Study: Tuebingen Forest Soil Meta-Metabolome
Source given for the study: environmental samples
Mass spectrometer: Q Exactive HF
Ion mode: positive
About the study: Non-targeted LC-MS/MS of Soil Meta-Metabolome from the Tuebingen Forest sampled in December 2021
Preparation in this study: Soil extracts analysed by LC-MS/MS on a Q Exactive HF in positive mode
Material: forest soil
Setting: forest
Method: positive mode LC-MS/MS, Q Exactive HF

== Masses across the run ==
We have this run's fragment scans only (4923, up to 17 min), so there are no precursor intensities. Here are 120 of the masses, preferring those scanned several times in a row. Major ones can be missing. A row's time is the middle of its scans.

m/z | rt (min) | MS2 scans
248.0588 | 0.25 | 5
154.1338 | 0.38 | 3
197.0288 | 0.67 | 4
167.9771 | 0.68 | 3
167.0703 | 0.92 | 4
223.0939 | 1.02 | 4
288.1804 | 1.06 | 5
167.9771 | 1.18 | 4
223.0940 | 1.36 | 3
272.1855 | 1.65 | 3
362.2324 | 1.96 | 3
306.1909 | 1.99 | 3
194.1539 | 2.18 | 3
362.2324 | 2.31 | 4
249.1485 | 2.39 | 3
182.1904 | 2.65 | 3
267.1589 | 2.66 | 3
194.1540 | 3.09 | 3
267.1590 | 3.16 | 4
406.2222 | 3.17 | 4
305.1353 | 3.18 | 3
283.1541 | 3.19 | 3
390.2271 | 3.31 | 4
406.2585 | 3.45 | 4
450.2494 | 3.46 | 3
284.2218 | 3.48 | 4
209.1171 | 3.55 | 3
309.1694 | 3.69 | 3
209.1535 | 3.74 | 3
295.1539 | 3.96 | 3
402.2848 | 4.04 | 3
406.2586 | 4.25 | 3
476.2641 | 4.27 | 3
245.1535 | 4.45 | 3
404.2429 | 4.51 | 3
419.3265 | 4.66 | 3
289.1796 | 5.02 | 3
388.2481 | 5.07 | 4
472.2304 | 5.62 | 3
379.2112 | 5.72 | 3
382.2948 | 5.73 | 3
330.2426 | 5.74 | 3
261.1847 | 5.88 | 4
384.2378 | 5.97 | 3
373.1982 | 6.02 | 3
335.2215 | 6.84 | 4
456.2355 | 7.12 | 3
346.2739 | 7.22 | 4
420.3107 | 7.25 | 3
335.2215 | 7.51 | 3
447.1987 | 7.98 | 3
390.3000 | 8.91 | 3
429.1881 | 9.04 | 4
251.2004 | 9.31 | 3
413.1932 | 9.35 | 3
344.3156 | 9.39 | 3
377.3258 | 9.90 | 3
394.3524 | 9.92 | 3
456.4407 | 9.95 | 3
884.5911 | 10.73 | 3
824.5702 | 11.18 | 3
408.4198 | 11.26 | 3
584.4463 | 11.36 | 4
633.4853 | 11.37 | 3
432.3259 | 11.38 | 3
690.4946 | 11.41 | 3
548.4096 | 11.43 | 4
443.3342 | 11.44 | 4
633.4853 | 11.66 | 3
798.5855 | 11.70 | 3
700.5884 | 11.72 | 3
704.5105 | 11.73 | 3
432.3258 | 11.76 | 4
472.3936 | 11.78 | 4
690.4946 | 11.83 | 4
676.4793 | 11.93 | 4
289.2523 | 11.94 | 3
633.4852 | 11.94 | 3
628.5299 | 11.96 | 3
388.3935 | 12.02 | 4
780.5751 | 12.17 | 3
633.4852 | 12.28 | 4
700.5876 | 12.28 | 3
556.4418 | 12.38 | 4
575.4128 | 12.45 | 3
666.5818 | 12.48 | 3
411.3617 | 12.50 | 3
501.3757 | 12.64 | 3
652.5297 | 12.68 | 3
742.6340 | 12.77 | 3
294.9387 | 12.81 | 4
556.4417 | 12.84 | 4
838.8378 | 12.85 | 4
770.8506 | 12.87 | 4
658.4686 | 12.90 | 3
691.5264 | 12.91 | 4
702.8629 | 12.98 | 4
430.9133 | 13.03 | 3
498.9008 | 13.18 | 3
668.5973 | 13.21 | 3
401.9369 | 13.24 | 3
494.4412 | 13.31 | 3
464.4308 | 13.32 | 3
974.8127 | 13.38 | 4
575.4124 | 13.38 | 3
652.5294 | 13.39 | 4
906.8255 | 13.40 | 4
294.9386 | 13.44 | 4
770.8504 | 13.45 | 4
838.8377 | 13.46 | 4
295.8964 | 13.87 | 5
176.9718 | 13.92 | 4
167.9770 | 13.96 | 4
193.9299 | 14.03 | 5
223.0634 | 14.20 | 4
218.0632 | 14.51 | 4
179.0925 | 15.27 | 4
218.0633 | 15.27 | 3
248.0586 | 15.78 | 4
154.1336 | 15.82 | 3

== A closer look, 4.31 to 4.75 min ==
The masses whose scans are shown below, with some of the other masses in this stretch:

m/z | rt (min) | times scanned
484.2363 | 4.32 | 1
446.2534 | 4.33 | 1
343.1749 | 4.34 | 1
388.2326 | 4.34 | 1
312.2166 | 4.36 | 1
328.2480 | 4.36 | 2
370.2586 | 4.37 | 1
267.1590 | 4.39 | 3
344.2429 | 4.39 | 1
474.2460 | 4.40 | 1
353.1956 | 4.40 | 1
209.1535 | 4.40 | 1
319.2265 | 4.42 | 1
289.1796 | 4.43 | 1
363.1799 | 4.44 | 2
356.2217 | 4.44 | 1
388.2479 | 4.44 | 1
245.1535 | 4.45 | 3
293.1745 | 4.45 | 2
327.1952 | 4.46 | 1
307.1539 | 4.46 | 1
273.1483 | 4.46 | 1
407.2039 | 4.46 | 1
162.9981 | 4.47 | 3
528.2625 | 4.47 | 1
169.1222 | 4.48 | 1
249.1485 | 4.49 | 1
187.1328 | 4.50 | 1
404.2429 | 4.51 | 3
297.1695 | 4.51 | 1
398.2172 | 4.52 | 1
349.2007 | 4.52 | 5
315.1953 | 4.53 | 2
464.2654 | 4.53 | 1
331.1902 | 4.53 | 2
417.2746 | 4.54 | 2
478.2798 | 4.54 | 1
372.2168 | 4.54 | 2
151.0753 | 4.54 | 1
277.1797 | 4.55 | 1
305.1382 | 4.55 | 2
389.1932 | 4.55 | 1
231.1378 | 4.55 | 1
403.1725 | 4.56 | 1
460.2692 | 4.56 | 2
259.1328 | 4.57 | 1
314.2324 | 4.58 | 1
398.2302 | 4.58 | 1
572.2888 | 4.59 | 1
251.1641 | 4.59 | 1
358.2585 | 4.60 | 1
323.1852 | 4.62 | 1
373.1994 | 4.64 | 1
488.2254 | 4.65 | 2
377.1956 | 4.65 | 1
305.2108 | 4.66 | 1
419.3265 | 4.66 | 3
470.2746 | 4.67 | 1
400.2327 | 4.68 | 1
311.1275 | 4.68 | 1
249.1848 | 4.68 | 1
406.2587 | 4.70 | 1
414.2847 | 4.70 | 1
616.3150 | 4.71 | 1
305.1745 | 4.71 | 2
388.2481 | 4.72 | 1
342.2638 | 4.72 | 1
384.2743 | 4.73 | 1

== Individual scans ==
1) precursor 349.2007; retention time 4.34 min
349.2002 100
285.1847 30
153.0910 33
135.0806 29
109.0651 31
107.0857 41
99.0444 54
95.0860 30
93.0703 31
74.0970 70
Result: Likely formula C20H28O5 ([M+H]+, ion C20H29O5+).
Fragment ions: m/z 349.2002 C20H29O5+ precursor; m/z 285.1847 C19H25O2+; m/z 153.0910 C9H13O2+; m/z 135.0806 C9H11O+; m/z 109.0651 C7H9O+; m/z 107.0857 C8H11+; m/z 99.0444 C5H7O2+; m/z 95.0860 C7H11+; m/z 93.0703 C7H9+

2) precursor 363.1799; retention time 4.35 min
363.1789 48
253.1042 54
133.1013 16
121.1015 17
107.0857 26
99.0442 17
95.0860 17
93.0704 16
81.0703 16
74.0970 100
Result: Ion formula C20H27O6+; adduct and structure open.
Fragment ions: m/z 363.1789 C20H27O6+ precursor; m/z 107.0857 C8H11+; m/z 99.0442 C5H7O2+; m/z 95.0860 C7H11+; m/z 93.0704 C7H9+; m/z 81.0703 C6H9+

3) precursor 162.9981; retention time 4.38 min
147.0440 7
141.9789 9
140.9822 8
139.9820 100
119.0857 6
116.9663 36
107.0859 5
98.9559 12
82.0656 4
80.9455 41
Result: Likely inorganic or metal-containing ion.

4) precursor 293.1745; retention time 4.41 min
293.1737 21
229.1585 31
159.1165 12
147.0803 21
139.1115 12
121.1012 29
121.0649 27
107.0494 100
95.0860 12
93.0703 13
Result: Likely formula C17H24O4 ([M+H]+, ion C17H25O4+).
Chance of each structure for C17H24O4 [M+H]+: 0.33 CC1(C(=O)O)CCCC2(C)C1CCC1=CC(=O)CCC12O; 0.03 Aquilarabietic acid K, CC1(C(=O)O)CCCC2(C)C3CCC(=O)CC3C(=O)CC12; 0.64 something else
Fragment ions: m/z 293.1737 C17H25O4+ precursor; m/z 229.1585 C16H21O+; m/z 139.1115 C9H15O+; m/z 121.0649 C8H9O+; m/z 107.0494 C7H7O+; m/z 95.0860 C7H11+; m/z 93.0703 C7H9+

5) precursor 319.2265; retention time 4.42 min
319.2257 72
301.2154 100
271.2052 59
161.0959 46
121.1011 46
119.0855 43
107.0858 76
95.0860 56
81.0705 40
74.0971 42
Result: Ion formula C20H31O3+; adduct and structure open.
Fragment ions: m/z 319.2257 C20H31O3+ precursor; m/z 271.2052 C19H27O+; m/z 161.0959 C11H13O+; m/z 119.0855 C9H11+; m/z 107.0858 C8H11+; m/z 95.0860 C7H11+; m/z 81.0705 C6H9+

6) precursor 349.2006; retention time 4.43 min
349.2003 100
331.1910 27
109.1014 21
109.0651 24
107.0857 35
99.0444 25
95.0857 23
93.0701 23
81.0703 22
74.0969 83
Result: Likely formula C20H28O5 ([M+H]+, ion C20H29O5+).
Fragment ions: m/z 349.2003 C20H29O5+ precursor; m/z 331.1910 C20H27O4+; m/z 109.1014 C8H13+; m/z 109.0651 C7H9O+; m/z 107.0857 C8H11+; m/z 99.0444 C5H7O2+; m/z 95.0857 C7H11+; m/z 93.0701 C7H9+; m/z 81.0703 C6H9+

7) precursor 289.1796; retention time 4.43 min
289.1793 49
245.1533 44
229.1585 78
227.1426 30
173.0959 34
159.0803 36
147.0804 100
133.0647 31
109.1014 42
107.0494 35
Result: Ion formula C18H25O3+; adduct and structure open.
Fragment ions: m/z 289.1793 C18H25O3+ precursor; m/z 245.1533 C16H21O2+; m/z 229.1585 C16H21O+; m/z 227.1426 C16H19O+; m/z 173.0959 C12H13O+; m/z 159.0803 C11H11O+; m/z 133.0647 C9H9O+; m/z 109.1014 C8H13+; m/z 107.0494 C7H7O+

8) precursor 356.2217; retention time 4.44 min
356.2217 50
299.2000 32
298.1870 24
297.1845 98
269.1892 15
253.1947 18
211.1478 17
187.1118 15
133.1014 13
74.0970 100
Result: Tentative composition C22H30NO3+.
Fragment ions: m/z 356.2217 C22H30NO3+ precursor; m/z 297.1845 C20H25O2+; m/z 253.1947 C19H25+; m/z 211.1478 C16H19+; m/z 187.1118 C13H15O+; m/z 74.0970 C4H12N+

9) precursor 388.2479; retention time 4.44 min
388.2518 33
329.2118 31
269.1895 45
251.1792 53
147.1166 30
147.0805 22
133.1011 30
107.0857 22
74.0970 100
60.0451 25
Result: Tentative composition C23H34NO4+.
Fragment ions: m/z 388.2518 C23H34NO4+ precursor; m/z 329.2118 C21H29O3+; m/z 269.1895 C19H25O+; m/z 251.1792 C19H23+; m/z 107.0857 C8H11+; m/z 74.0970 C4H12N+; m/z 60.0451 C2H6NO+

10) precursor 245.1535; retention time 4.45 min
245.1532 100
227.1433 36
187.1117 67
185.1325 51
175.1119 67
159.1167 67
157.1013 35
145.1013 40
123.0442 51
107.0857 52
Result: Ion formula C16H21O2+; adduct and structure open.
Fragment ions: m/z 245.1532 C16H21O2+ precursor; m/z 227.1433 C16H19O+; m/z 187.1117 C13H15O+; m/z 185.1325 C14H17+; m/z 175.1119 C12H15O+; m/z 123.0442 C7H7O2+; m/z 107.0857 C8H11+

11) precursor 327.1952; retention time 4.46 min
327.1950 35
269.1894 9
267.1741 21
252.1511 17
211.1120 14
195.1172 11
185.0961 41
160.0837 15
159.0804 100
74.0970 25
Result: Ion formula C21H27O3+; adduct and structure open.
Chance of each structure for C21H26O3 [M+H]+: 0.07 COC(=O)C1(C)CCCC2(C)c3ccc(C=CC=O)cc3CCC12; 0.06 C=C(C)c1ccc2c(c1)C(=O)CC1C(C)(C(=O)OC)CCCC21C (in silico); 0.87 something else
Fragment ions: m/z 327.1950 C21H27O3+ precursor; m/z 267.1741 C19H23O+; m/z 252.1511 C18H20O+•; m/z 211.1120 C15H15O+; m/z 195.1172 C15H15+; m/z 185.0961 C13H13O+; m/z 159.0804 C11H11O+

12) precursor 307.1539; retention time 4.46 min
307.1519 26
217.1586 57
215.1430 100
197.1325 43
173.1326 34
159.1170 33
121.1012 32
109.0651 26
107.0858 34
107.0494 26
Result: Likely formula C17H22O5 ([M+H]+, ion C17H23O5+).
Chance of each structure for C17H22O5 [M+H]+: 0.24 Tenulin, CC1CC2OC(=O)C3(C)C2C(OC3(C)O)C2(C)C(=O)C=CC12; 0.08 CC1CCC23C4C(=O)OC2(C1)OC1OC(=O)C4C1(C)C3(C)C; 0.05 CC12C(=O)OC3CC4C(=O)CCCC4C4(CCC1(O)OC4)C32; 0.63 something else
Fragment ions: m/z 307.1519 C17H23O5+ precursor; m/z 217.1586 C15H21O+; m/z 215.1430 C15H19O+; m/z 197.1325 C15H17+; m/z 109.0651 C7H9O+; m/z 107.0858 C8H11+; m/z 107.0494 C7H7O+

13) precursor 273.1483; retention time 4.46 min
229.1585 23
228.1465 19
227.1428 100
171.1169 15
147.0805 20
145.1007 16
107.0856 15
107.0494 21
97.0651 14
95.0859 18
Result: Ion formula C17H21O3+; adduct and structure open.
Fragment ions: m/z 229.1585 C16H21O+; m/z 227.1428 C16H19O+; m/z 107.0856 C8H11+; m/z 107.0494 C7H7O+; m/z 97.0651 C6H9O+; m/z 95.0859 C7H11+

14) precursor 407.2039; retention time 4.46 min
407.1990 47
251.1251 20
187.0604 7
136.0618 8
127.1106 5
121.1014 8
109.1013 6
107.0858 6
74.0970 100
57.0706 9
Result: Likely formula C20H32O7 ([M+Na]+, ion C20H32NaO7+). Some main peaks are unassigned, so the spectrum may be mixed.

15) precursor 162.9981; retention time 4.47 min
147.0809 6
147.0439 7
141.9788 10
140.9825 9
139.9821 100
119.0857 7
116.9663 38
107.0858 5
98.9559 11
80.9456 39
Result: Likely inorganic or metal-containing ion.

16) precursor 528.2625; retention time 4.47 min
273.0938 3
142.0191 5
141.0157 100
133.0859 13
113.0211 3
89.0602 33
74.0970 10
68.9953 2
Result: Low-mass fragments fit 89.0602 C4H9O2+, 74.0970 C4H12N+. Commonly read as 89.0602 (polyethylene glycol unit), though other structures fit.

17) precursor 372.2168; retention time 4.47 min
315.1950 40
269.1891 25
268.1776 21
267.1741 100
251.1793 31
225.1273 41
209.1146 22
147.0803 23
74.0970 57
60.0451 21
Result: Ion formula C22H30NO4+; adduct and structure open.
Fragment ions: m/z 315.1950 C20H27O3+; m/z 267.1741 C19H23O+; m/z 251.1793 C19H23+; m/z 225.1273 C16H17O+; m/z 74.0970 C4H12N+; m/z 60.0451 C2H6NO+

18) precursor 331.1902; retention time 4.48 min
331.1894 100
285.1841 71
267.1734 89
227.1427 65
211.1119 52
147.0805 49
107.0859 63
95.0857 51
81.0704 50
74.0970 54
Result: Ion formula C20H27O4+; adduct and structure open.
Fragment ions: m/z 331.1894 C20H27O4+ precursor; m/z 227.1427 C16H19O+; m/z 211.1119 C15H15O+; m/z 107.0859 C8H11+; m/z 95.0857 C7H11+; m/z 81.0704 C6H9+

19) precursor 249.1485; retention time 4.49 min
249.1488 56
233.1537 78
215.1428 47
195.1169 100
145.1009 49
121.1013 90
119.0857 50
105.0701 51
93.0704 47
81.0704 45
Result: Ion formula C15H21O3+; adduct and structure open.
Fragment ions: m/z 249.1488 C15H21O3+ precursor; m/z 195.1169 C15H15+; m/z 119.0857 C9H11+; m/z 105.0701 C8H9+; m/z 93.0704 C7H9+; m/z 81.0704 C6H9+

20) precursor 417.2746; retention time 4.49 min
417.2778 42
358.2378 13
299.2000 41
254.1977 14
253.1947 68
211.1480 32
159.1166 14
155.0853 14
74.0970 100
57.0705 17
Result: Ion formula C24H37N2O4+; adduct and structure open. Another ion of the same compound would help confirm this.
Fragment ions: m/z 417.2778 C24H37N2O4+ precursor; m/z 358.2378 C22H32NO3+; m/z 299.2000 C20H27O2+; m/z 253.1947 C19H25+; m/z 211.1480 C16H19+; m/z 155.0853 C12H11+; m/z 74.0970 C4H12N+; m/z 57.0705 C4H9+

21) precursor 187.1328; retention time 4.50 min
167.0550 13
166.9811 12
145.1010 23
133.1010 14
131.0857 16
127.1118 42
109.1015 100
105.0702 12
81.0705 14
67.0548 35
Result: Likely formula C10H18O3 ([M+H]+, ion C10H19O3+).
Fragment ions: m/z 127.1118 C8H15O+; m/z 109.1015 C8H13+; m/z 105.0702 C8H9+; m/z 81.0705 C6H9+; m/z 67.0548 C5H7+

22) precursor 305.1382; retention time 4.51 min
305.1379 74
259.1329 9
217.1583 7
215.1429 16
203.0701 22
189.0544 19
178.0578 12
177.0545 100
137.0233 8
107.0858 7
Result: Likely formula C17H20O5 ([M+H]+, ion C17H21O5+).
Chance of each structure for C17H20O5 [M+H]+: 0.09 CC1(C(=O)O)CCCC2(C)c3ccc(O)c(O)c3C(=O)CC12 (in silico); 0.03 CC1(C(=O)O)CCCC2(C)c3cc(O)c(O)cc3C(=O)CC12 (in silico); 0.88 something else
Fragment ions: m/z 305.1379 C17H21O5+ precursor; m/z 259.1329 C16H19O3+; m/z 217.1583 C15H21O+; m/z 215.1429 C15H19O+; m/z 203.0701 C12H11O3+; m/z 189.0544 C11H9O3+; m/z 177.0545 C10H9O3+; m/z 137.0233 C7H5O3+; m/z 107.0858 C8H11+

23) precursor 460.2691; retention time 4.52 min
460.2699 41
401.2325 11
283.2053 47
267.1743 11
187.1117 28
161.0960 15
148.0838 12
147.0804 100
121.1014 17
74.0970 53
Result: Tentative composition C26H38NO6+.
Fragment ions: m/z 460.2699 C26H38NO6+ precursor; m/z 401.2325 C24H33O5+; m/z 283.2053 C20H27O+; m/z 267.1743 C19H23O+; m/z 187.1117 C13H15O+; m/z 161.0960 C11H13O+; m/z 74.0970 C4H12N+

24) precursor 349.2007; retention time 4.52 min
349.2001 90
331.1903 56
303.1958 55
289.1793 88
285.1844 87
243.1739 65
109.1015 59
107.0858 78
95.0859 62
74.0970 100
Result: Likely formula C20H28O5 ([M+H]+, ion C20H29O5+).
Fragment ions: m/z 349.2001 C20H29O5+ precursor; m/z 331.1903 C20H27O4+; m/z 303.1958 C19H27O3+; m/z 289.1793 C18H25O3+; m/z 285.1844 C19H25O2+; m/z 243.1739 C17H23O+; m/z 109.1015 C8H13+; m/z 107.0858 C8H11+; m/z 95.0859 C7H11+

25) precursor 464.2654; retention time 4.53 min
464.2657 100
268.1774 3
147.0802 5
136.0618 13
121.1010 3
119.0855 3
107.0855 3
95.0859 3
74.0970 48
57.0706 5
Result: Low-mass fragments fit 136.0618 C5H6N5+, 119.0855 C9H11+, 107.0855 C8H11+, 95.0859 C7H11+, 74.0970 C4H12N+. Commonly read as 136.0618 (protonated adenine), though other structures fit.

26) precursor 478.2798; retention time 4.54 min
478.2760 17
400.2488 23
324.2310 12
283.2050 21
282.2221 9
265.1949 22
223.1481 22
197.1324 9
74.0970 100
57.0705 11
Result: Tentative composition C26H40NO7+.
Fragment ions: m/z 478.2760 C26H40NO7+ precursor; m/z 400.2488 C24H34NO4+; m/z 282.2221 C20H28N+; m/z 265.1949 C20H25+; m/z 223.1481 C17H19+; m/z 197.1324 C15H17+; m/z 74.0970 C4H12N+; m/z 57.0705 C4H9+

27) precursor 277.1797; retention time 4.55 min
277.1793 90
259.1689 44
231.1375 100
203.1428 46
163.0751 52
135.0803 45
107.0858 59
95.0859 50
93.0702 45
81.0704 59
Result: Likely formula C17H24O3 ([M+H]+, ion C17H25O3+).
Fragment ions: m/z 277.1793 C17H25O3+ precursor; m/z 259.1689 C17H23O2+; m/z 231.1375 C15H19O2+; m/z 203.1428 C14H19O+; m/z 163.0751 C10H11O2+; m/z 135.0803 C9H11O+; m/z 107.0858 C8H11+; m/z 95.0859 C7H11+; m/z 93.0702 C7H9+; m/z 81.0704 C6H9+

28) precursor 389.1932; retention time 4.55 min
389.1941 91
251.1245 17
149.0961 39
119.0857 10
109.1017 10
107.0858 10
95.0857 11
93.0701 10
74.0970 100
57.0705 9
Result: Likely formula C20H30O6 ([M+Na]+, ion C20H30NaO6+).

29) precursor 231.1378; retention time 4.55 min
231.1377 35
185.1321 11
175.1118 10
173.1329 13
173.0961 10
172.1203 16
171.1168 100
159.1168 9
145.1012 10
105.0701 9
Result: Ion formula C15H19O2+; adduct and structure open.
Fragment ions: m/z 231.1377 C15H19O2+ precursor; m/z 185.1321 C14H17+; m/z 175.1118 C12H15O+; m/z 173.0961 C12H13O+; m/z 105.0701 C8H9+

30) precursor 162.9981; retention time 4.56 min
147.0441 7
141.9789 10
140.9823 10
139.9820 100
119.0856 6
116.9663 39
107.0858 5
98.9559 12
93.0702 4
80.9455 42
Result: Likely inorganic or metal-containing ion.

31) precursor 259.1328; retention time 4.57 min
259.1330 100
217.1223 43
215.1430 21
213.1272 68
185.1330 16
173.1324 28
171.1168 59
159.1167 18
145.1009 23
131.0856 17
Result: Ion formula C16H19O3+; adduct and structure open.
Fragment ions: m/z 259.1330 C16H19O3+ precursor; m/z 217.1223 C14H17O2+; m/z 215.1430 C15H19O+; m/z 213.1272 C15H17O+; m/z 185.1330 C14H17+

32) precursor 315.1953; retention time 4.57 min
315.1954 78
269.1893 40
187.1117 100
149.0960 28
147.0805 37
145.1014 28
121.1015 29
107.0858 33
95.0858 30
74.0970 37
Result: Likely formula C20H26O3 ([M+H]+, ion C20H27O3+).
Chance of each structure for C20H26O3 [M+H]+: 0.13 CC(C)c1ccc2c(c1)C(=O)CC1C(C)(C(=O)O)CCCC21C; 0.13 12-Oxograndiflorenic acid, C=C1CC23CCC4C(C)(C(=O)O)CCCC4(C)C2=CC(=O)C1C3; 0.04 C=C1C(=O)C23CCC4C(C)(C(=O)O)CCCC4(C)C2=CCC1C3; 0.70 something else
Fragment ions: m/z 315.1954 C20H27O3+ precursor; m/z 187.1117 C13H15O+; m/z 149.0960 C10H13O+; m/z 107.0858 C8H11+; m/z 95.0858 C7H11+

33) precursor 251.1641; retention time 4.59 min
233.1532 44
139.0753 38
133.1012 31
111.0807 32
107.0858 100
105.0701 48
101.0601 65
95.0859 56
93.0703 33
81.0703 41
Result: Ion formula C15H23O3+; adduct and structure open.
Fragment ions: m/z 233.1532 C15H21O2+; m/z 139.0753 C8H11O2+; m/z 111.0807 C7H11O+; m/z 107.0858 C8H11+; m/z 105.0701 C8H9+; m/z 101.0601 C5H9O2+; m/z 95.0859 C7H11+; m/z 93.0703 C7H9+; m/z 81.0703 C6H9+

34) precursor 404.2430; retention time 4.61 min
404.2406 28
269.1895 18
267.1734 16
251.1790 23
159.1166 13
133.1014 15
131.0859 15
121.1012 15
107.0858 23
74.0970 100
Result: Tentative composition C23H34NO5+.
Fragment ions: m/z 404.2406 C23H34NO5+ precursor; m/z 269.1895 C19H25O+; m/z 251.1790 C19H23+; m/z 107.0858 C8H11+; m/z 74.0970 C4H12N+

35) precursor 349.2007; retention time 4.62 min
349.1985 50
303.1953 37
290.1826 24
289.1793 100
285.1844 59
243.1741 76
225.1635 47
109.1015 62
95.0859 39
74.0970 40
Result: Likely formula C20H28O5 ([M+H]+, ion C20H29O5+).
Chance of each structure for C20H28O5 [M+H]+: 0.05 CC(=O)OC1CCC2(C)C(C1)CC1OC3OC(=O)C4(C)CCC2C1C34; 0.05 Gibberellin A53, C=C1CC23CC1(O)CCC2C1(C)CCCC(C)(C(=O)O)C1C3C(=O)O; 0.90 something else
Fragment ions: m/z 349.1985 C20H29O5+ precursor; m/z 303.1953 C19H27O3+; m/z 289.1793 C18H25O3+; m/z 285.1844 C19H25O2+; m/z 243.1741 C17H23O+; m/z 225.1635 C17H21+; m/z 109.1015 C8H13+; m/z 95.0859 C7H11+

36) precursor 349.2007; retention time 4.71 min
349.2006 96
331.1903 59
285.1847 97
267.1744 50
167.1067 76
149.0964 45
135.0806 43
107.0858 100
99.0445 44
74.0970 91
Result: Likely formula C20H28O5 ([M+H]+, ion C20H29O5+).
Fragment ions: m/z 349.2006 C20H29O5+ precursor; m/z 331.1903 C20H27O4+; m/z 285.1847 C19H25O2+; m/z 267.1744 C19H23O+; m/z 167.1067 C10H15O2+; m/z 149.0964 C10H13O+; m/z 135.0806 C9H11O+; m/z 107.0858 C8H11+; m/z 99.0445 C5H7O2+

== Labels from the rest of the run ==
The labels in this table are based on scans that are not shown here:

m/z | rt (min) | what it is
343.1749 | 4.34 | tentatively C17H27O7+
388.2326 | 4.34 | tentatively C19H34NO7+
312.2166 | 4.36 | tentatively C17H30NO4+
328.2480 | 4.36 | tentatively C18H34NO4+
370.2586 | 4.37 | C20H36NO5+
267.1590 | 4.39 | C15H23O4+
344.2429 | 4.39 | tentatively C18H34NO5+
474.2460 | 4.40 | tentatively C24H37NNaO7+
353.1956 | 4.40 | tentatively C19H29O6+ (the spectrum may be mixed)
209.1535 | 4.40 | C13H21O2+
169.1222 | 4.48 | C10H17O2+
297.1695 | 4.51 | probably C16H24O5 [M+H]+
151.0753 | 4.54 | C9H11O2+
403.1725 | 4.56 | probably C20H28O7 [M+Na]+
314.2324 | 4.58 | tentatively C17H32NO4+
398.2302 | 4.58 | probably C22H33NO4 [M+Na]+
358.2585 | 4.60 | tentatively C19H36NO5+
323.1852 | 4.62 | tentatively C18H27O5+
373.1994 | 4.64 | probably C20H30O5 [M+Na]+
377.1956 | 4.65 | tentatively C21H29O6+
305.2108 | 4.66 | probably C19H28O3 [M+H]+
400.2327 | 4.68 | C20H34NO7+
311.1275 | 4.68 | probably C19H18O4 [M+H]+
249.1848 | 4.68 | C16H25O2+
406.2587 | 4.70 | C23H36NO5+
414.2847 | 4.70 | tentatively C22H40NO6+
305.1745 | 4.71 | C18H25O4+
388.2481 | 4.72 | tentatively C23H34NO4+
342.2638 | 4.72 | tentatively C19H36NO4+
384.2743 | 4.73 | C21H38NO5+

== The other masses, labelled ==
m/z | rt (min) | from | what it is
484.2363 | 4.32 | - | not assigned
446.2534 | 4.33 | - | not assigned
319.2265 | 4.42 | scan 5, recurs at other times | C20H31O3+ (perhaps background, or a peak's tail)
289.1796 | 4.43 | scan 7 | C18H25O3+
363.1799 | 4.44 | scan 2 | C20H27O6+
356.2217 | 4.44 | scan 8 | tentatively C22H30NO3+
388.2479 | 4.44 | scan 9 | tentatively C23H34NO4+
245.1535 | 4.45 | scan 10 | C16H21O2+
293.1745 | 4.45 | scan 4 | probably C17H24O4 [M+H]+
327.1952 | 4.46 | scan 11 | C21H27O3+
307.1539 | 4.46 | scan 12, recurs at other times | probably C17H22O5 [M+H]+ (perhaps background, or a peak's tail)
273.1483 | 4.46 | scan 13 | C17H21O3+
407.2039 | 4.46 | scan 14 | probably C20H32O7 [M+Na]+ (the spectrum may be mixed)
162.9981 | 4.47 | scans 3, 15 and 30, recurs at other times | probably an inorganic or metal-containing ion (perhaps background, or a peak's tail)
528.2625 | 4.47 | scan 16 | not assigned
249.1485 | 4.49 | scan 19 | C15H21O3+
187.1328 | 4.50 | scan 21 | probably C10H18O3 [M+H]+
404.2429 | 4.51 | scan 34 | tentatively C23H34NO5+
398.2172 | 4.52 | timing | probably [M+NH4]+ of the molecule that gives 403.1725 (C20H28O7)
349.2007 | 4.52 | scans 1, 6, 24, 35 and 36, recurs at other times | probably C20H28O5 [M+H]+ (perhaps background, or a peak's tail)
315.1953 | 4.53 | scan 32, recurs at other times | probably C20H26O3 [M+H]+ (perhaps background, or a peak's tail)
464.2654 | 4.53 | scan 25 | not assigned
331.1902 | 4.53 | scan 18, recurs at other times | C20H27O4+ (perhaps background, or a peak's tail)
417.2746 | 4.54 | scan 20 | probably C24H37N2O4+
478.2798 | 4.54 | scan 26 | tentatively C26H40NO7+
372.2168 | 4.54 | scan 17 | C22H30NO4+
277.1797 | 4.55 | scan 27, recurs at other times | probably C17H24O3 [M+H]+ (perhaps background, or a peak's tail)
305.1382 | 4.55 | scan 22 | probably C17H20O5 [M+H]+
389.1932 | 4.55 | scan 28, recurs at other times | probably C20H30O6 [M+Na]+ (perhaps background, or a peak's tail)
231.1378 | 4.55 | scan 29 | C15H19O2+
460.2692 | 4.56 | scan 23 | tentatively C26H38NO6+
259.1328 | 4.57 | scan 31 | C16H19O3+
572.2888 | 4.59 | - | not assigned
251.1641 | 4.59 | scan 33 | C15H23O3+
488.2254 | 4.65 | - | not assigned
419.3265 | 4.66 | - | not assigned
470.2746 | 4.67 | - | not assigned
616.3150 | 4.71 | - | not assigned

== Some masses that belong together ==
- At 4.56 min, 2 masses probably come from one molecule, C20H28O7: 403.1725 [M+Na]+ and 398.2172 [M+NH4]+.